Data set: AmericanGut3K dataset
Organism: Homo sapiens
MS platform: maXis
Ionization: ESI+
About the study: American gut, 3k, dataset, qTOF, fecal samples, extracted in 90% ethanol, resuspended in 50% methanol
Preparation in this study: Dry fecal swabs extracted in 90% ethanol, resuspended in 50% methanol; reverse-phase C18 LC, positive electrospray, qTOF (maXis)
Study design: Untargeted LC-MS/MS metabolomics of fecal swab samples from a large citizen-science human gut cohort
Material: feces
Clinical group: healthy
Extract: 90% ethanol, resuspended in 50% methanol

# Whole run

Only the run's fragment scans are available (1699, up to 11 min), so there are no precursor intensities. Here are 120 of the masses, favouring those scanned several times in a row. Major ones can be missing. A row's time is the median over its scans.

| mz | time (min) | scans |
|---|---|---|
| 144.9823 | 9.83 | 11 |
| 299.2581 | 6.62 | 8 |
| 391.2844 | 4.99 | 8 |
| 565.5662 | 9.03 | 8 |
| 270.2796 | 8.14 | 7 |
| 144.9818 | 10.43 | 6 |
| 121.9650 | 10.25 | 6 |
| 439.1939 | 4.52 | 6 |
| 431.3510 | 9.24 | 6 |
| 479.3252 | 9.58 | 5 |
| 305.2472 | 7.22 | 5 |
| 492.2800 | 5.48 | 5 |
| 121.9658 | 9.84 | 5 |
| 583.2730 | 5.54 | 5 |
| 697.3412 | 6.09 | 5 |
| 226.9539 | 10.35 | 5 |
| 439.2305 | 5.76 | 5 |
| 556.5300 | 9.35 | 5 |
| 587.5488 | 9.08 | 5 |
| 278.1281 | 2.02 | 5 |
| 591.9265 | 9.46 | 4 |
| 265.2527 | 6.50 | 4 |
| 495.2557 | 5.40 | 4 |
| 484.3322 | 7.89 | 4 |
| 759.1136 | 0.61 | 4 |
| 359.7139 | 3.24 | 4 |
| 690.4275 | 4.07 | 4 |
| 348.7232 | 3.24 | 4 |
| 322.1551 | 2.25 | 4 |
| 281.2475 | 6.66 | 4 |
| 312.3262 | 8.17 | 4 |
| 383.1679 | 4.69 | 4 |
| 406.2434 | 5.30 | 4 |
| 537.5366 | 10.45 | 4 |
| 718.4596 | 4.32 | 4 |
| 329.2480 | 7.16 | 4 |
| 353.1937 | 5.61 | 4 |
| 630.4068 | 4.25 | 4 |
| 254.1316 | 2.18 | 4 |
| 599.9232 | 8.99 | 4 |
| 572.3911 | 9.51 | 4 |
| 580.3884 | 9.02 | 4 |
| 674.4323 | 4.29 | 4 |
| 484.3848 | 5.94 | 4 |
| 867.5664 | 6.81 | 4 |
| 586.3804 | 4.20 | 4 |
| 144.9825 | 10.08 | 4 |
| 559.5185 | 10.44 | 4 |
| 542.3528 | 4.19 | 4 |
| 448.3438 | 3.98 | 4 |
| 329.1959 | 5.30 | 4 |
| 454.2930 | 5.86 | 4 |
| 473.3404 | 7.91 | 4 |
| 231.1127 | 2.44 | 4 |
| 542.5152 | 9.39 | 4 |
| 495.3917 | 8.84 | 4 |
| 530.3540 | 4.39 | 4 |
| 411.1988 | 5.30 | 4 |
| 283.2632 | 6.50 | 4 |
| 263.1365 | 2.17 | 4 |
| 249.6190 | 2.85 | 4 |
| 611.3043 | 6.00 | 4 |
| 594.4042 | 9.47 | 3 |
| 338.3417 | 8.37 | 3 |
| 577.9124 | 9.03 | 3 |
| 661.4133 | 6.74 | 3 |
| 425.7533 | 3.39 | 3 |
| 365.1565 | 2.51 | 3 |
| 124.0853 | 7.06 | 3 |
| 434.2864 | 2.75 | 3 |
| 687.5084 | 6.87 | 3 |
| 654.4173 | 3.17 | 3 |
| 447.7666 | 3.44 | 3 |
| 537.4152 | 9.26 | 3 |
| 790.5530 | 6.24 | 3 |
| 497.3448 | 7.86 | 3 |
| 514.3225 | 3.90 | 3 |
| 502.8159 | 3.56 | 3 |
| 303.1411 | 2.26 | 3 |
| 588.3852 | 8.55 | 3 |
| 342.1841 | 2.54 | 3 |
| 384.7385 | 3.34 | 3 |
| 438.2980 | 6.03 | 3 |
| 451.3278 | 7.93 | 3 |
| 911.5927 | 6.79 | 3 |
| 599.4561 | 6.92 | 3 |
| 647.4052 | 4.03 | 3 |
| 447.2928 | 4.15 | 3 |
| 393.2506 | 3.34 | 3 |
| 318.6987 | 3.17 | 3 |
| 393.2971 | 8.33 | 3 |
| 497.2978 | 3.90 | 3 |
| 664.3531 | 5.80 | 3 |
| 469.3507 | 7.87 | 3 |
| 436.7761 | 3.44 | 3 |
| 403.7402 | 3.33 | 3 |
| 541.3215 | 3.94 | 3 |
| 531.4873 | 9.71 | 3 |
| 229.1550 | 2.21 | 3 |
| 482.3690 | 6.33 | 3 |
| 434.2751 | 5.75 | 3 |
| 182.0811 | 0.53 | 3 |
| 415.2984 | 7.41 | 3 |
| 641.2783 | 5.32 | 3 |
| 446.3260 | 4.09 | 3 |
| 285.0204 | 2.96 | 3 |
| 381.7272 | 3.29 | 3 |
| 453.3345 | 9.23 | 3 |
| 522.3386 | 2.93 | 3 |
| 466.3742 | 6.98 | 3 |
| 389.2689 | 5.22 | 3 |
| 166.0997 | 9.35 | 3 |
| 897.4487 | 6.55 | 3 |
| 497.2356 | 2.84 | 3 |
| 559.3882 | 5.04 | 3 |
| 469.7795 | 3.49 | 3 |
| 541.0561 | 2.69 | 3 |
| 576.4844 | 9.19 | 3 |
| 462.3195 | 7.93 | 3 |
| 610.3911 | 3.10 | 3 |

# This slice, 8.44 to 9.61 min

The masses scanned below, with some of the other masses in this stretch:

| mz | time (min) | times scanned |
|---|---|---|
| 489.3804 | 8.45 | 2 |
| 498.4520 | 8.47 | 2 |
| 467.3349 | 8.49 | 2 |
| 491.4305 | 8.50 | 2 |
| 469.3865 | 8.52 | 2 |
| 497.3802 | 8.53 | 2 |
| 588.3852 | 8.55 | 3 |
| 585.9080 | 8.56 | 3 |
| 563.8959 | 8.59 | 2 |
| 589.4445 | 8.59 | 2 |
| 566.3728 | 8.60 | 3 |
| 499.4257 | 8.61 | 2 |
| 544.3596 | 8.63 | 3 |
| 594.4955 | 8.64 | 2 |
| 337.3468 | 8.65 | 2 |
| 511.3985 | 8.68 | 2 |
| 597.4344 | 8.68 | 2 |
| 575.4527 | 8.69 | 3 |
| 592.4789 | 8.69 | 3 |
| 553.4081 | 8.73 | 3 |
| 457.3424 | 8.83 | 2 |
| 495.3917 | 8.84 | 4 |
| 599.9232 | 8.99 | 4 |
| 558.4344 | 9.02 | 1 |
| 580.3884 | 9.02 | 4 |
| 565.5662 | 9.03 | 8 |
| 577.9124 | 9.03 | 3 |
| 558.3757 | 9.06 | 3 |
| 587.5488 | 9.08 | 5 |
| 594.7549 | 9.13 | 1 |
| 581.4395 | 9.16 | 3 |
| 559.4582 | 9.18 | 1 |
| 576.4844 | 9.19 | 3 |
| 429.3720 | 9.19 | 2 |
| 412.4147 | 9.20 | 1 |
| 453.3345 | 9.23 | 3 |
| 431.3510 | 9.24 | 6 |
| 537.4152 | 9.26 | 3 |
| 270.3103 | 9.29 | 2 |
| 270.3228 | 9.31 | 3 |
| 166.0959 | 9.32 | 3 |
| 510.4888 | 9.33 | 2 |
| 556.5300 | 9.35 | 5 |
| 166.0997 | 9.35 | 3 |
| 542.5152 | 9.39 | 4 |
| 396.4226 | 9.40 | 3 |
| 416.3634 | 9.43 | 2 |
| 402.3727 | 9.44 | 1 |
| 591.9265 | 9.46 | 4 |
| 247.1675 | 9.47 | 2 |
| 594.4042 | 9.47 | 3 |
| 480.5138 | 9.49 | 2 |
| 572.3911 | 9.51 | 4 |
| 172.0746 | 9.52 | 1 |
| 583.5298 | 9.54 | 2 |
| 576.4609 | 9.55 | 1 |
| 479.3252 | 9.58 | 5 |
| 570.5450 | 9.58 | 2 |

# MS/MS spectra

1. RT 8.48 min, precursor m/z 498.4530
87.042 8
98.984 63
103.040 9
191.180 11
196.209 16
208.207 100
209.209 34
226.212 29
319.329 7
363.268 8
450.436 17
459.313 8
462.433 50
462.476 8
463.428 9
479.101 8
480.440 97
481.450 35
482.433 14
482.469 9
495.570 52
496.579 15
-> The ion is C30H60NO4+. Estimated probability 1.00. Likely class: Organooxygen compounds.
Fragment ions:
  480.440 = C30H58NO3+
  462.433 = C30H56NO2+
  208.207 = C14H26N+
  191.180 = C14H23+

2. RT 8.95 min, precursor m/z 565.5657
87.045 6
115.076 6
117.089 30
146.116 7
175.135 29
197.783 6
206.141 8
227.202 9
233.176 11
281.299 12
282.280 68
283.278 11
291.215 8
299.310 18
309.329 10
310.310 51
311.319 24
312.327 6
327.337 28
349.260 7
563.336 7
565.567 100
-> Likely N-[2-(hexadecanoylamino)ethyl]octadecanamide, CCCCCCCCCCCCCCCCCC(=O)NCCNC(=O)CCCCCCCCCCCCCCC or a close isomer (C36H72N2O2, [M+H]+). Estimated probability 0.75. Likely class: Fatty Acyls.
Fragment ions:
  565.567 = precursor
  327.337 = C20H43N2O+
  312.327 = C20H42NO+
  310.310 = C20H40NO+
  282.280 = C18H36NO+
  227.202 = C14H27O2+
  175.135 = C12H17N+•
  115.076 = C6H11O2+
  87.045 = C4H7O2+

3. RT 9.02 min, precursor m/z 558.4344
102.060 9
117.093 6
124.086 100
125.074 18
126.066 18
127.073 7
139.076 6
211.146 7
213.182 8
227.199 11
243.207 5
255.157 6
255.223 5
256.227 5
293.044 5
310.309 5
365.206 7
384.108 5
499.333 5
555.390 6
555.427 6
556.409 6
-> Low-mass fragments fit 139.076 C8H11O2+, 124.086 C6H10N3+. Formula: undetermined. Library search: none.

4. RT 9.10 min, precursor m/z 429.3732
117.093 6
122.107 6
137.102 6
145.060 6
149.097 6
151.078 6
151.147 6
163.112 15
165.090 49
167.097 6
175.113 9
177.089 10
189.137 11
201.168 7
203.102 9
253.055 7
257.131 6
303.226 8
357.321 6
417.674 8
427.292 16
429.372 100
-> Tentative composition C29H49O2+.

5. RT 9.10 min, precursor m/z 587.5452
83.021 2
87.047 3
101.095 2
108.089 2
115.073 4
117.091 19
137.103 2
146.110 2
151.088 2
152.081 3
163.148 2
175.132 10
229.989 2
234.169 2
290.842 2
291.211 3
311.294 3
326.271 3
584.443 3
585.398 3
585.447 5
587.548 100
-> Appears at about the same time as scan 2, and the two masses fit one molecule, C36H72N2O2, as [M+H]+ there and [M+Na]+ here. So this ion is probably C36H72N2NaO2+.

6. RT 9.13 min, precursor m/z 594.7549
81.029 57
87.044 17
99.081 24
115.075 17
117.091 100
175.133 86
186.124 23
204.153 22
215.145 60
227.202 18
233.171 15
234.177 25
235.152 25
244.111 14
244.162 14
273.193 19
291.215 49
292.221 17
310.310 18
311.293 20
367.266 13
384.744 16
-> Low-mass fragments fit 115.075 C6H11O2+, 99.081 C6H11O+, 87.044 C4H7O2+. Formula: undetermined. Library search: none.

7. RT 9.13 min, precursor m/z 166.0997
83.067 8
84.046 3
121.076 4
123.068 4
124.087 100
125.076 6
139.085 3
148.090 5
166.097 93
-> Ion C8H12N3O+, likely [M+H]+ of C8H11N3O; structure open. Estimated probability 0.81.
Fragment ions:
  166.097 = precursor
  124.087 = C6H10N3+
Chance of each structure for C8H11N3O [M+H]+:
  0.08 CC(=O)Nc1ccc(C)c(N)n1 (in silico)
  0.08 N-(2,4-diaminophenyl)acetamide, CC(=O)Nc1ccc(N)cc1N
  0.04 CC(=O)Nc1nc(N)ccc1C (in silico)
  0.04 CC(=O)Nc1cc(C)cc(N)n1 (in silico)
  0.76 something else

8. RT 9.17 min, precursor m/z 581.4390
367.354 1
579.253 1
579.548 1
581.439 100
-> Tentative composition C32H62NaO7+. This ion alone may not settle the call.

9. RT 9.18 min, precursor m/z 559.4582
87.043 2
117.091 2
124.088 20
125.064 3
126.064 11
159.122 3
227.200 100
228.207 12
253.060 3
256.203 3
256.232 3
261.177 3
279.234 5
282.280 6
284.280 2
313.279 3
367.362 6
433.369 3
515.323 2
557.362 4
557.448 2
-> Ion C32H63O7+, likely [M+H]+ of C32H62O7; structure open. A better scan would help confirm this. Estimated probability 0.84.
Fragment ions:
  227.200 = C14H27O2+
Chance of each structure:
  0.45 CCCCCCCCCCCC(=O)OCCOCCOCCOCCOC(=O)CCCCCCCCCCC as [M+H]+
  0.07 CCCCCCCCCCCC(=O)OCCOCCOCCOCCOCCOCCOCCCCCCCC as [M+H-H2O]+
  0.48 something else

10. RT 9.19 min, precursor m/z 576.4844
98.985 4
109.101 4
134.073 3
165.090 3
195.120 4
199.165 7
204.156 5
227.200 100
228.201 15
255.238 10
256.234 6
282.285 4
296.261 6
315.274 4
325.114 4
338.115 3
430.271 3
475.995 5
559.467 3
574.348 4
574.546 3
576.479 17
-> Elutes with scan 9, and together they fit one molecule, C32H62O7, as [M+H]+ there and [M+NH4]+ here. The ion is then C32H66NO7+.
Fragment ions:
  576.479 = precursor
  227.200 = C14H27O2+
  109.101 = C8H13+
Chance of each structure for C32H62O7 [M+NH4]+:
  0.13 CCCCCCCCCCCC(=O)OCCOCCOCCOCCOC(=O)CCCCCCCCCCC
  0.87 something else

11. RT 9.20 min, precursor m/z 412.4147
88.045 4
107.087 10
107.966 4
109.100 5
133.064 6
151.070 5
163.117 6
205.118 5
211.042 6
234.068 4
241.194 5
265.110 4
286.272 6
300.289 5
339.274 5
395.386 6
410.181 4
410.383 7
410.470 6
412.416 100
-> Tentative composition C26H54NO2+.

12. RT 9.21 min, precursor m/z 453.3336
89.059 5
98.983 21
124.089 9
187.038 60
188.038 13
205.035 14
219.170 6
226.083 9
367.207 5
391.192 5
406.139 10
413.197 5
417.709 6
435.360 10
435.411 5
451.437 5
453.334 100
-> Tentative composition C30H45O3+. A better scan would help confirm this.

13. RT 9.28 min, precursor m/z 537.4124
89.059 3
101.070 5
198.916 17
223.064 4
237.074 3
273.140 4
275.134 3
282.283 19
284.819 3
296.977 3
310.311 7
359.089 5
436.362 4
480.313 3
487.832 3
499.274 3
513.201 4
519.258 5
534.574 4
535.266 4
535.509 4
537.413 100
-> Tentative composition C30H58NaO6+. This ion alone may not settle the call.

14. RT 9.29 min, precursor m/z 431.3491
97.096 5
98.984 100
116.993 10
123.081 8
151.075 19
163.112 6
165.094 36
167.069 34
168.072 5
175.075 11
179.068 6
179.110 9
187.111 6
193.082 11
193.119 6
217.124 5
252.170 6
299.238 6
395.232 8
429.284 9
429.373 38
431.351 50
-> Tentative composition C28H47O3+. A better scan would help confirm this. Some main peaks are unassigned, so the spectrum may be mixed.

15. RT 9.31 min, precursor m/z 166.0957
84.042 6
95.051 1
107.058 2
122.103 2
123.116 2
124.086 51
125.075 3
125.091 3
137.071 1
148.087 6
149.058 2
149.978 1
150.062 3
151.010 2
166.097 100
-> Losses from the precursor: C2H2O to 124.086. Low-mass fragments fit 124.086 C6H10N3+. Formula: undetermined. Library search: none.

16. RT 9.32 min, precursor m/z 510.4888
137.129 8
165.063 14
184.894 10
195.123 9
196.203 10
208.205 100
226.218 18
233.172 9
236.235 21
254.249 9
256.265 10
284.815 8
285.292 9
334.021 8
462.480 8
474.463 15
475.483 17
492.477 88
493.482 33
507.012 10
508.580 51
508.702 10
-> Ion C32H64NO3+, likely [M+H]+ of C32H63NO3; structure open. Estimated probability 0.95. Likely class: Sphingolipids.
Fragment ions:
  492.477 = C32H62NO2+
  254.249 = C16H32NO+
  208.205 = C14H26N+

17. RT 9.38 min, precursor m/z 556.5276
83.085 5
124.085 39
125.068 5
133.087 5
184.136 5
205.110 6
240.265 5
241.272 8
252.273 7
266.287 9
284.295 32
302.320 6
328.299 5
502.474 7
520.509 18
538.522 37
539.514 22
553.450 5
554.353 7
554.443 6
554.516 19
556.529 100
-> Tentative composition C34H70NO4+.

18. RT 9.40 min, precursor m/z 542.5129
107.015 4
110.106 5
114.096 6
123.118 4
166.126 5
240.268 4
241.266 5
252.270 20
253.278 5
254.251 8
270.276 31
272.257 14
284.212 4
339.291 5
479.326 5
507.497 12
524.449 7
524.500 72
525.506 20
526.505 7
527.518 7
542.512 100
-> The ion is C33H68NO4+. A better scan would help confirm this.

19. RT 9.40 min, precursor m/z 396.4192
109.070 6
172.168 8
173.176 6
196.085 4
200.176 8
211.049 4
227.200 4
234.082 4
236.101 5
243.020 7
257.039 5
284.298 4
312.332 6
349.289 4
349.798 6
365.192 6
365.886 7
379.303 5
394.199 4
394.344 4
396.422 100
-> Tentative composition C26H54NO+.

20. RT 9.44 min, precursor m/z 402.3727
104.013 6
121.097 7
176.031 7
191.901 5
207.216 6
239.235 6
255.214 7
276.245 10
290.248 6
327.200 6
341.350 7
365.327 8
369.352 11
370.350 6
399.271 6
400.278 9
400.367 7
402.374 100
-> Tentative composition C27H48NO+.

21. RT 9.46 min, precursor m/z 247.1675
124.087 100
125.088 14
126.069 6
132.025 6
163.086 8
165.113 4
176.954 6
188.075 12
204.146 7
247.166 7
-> The ion is C12H19N6+. A better scan would help confirm this. Estimated probability 0.96.
Fragment ions:
  247.166 = precursor
  165.113 = C8H13N4+
  124.087 = C6H10N3+

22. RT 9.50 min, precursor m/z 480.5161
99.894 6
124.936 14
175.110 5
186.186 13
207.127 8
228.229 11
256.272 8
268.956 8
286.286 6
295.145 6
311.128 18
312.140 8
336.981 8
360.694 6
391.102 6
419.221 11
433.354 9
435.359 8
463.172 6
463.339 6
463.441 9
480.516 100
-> Tentative composition C32H66NO+. A better scan would help confirm this.

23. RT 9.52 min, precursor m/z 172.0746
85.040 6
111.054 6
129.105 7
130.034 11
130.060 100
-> Tentative composition C11H10NO+. A better scan would help confirm this. Some main peaks are unassigned, so the spectrum may be mixed.

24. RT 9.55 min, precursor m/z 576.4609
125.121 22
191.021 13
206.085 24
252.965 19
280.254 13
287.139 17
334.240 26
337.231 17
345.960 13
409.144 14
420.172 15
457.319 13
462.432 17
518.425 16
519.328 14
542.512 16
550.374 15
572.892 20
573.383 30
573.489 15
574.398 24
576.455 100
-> Tentative composition C33H63NNaO5+. This ion alone may not settle the call.

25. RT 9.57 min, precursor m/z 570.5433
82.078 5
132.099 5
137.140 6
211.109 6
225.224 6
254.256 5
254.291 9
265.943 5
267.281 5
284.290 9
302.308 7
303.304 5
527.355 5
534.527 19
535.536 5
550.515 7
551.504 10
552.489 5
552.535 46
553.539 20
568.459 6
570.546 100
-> Tentative composition C35H72NO4+.

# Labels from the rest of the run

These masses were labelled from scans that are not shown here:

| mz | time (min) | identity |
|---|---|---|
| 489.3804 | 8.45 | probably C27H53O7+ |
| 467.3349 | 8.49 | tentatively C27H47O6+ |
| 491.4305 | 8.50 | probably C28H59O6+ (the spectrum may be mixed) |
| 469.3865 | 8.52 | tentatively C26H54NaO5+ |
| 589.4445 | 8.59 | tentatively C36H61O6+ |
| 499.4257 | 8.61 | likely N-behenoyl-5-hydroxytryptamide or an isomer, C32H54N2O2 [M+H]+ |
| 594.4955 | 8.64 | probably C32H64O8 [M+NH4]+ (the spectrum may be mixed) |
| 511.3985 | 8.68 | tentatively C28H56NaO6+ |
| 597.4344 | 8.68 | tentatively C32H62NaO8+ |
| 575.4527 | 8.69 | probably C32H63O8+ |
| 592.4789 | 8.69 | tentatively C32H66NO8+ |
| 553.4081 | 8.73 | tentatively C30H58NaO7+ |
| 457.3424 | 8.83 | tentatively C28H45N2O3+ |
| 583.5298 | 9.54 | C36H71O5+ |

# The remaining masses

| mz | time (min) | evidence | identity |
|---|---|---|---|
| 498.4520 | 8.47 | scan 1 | C30H60NO4+ |
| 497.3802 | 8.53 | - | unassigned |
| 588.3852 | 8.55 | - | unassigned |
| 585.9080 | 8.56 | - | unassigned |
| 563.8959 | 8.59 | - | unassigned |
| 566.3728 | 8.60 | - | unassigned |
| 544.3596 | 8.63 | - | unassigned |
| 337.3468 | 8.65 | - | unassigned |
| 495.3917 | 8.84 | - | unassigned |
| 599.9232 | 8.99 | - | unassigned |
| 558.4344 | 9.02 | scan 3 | unassigned |
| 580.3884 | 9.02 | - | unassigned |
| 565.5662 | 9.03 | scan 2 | likely N-[2-(hexadecanoylamino)ethyl]octadecanamide or an isomer, C36H72N2O2 [M+H]+, usually a lab contaminant |
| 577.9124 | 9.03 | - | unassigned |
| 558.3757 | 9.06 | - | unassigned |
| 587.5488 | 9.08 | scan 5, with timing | probably [M+Na]+ of the molecule that gives 565.5662 (likely N-[2-(hexadecanoylamino)ethyl]octadecanamide or an isomer), usually a lab contaminant |
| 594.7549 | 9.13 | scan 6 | unassigned |
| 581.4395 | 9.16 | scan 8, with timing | probably [M+Na]+ of the molecule that gives 559.4582 (C32H62O7) |
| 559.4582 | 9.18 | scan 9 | probably C32H62O7 [M+H]+ |
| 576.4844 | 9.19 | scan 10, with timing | probably [M+NH4]+ of the molecule that gives 559.4582 (C32H62O7) |
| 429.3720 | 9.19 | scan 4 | tentatively C29H49O2+ |
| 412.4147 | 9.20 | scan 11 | tentatively C26H54NO2+ |
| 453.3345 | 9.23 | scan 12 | tentatively C30H45O3+ |
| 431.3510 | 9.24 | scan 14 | tentatively C28H47O3+ (the spectrum may be mixed) |
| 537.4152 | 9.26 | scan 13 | tentatively C30H58NaO6+ |
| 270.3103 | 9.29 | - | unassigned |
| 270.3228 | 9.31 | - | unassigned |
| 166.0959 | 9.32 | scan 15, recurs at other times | unassigned (perhaps background, or a peak's tail) |
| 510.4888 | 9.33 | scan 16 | probably C32H63NO3 [M+H]+ |
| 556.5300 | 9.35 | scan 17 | tentatively C34H70NO4+ |
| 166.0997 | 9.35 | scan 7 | probably C8H11N3O [M+H]+ |
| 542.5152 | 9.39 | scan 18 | probably C33H68NO4+ |
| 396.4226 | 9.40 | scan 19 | tentatively C26H54NO+ |
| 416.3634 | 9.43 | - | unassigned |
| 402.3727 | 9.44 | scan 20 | tentatively C27H48NO+ |
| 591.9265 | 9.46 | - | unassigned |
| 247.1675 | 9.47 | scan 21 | probably C12H19N6+ |
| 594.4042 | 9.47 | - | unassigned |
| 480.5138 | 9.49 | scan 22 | tentatively C32H66NO+ |
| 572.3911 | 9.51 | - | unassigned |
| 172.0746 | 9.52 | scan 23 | tentatively C11H10NO+ (the spectrum may be mixed) |
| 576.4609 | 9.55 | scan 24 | tentatively C33H63NNaO5+ |
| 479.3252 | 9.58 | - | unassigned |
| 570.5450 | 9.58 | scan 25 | tentatively C35H72NO4+ |

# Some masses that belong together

- At 9.03 min, 2 masses probably come from one molecule, likely N-[2-(hexadecanoylamino)ethyl]octadecanamide or an isomer (C36H72N2O2), usually a lab contaminant: 565.5662 [M+H]+ and 587.5488 [M+Na]+.
- At 9.18 min, 3 masses probably come from one molecule, C32H62O7: 559.4582 [M+H]+, 581.4395 [M+Na]+ and 576.4844 [M+NH4]+.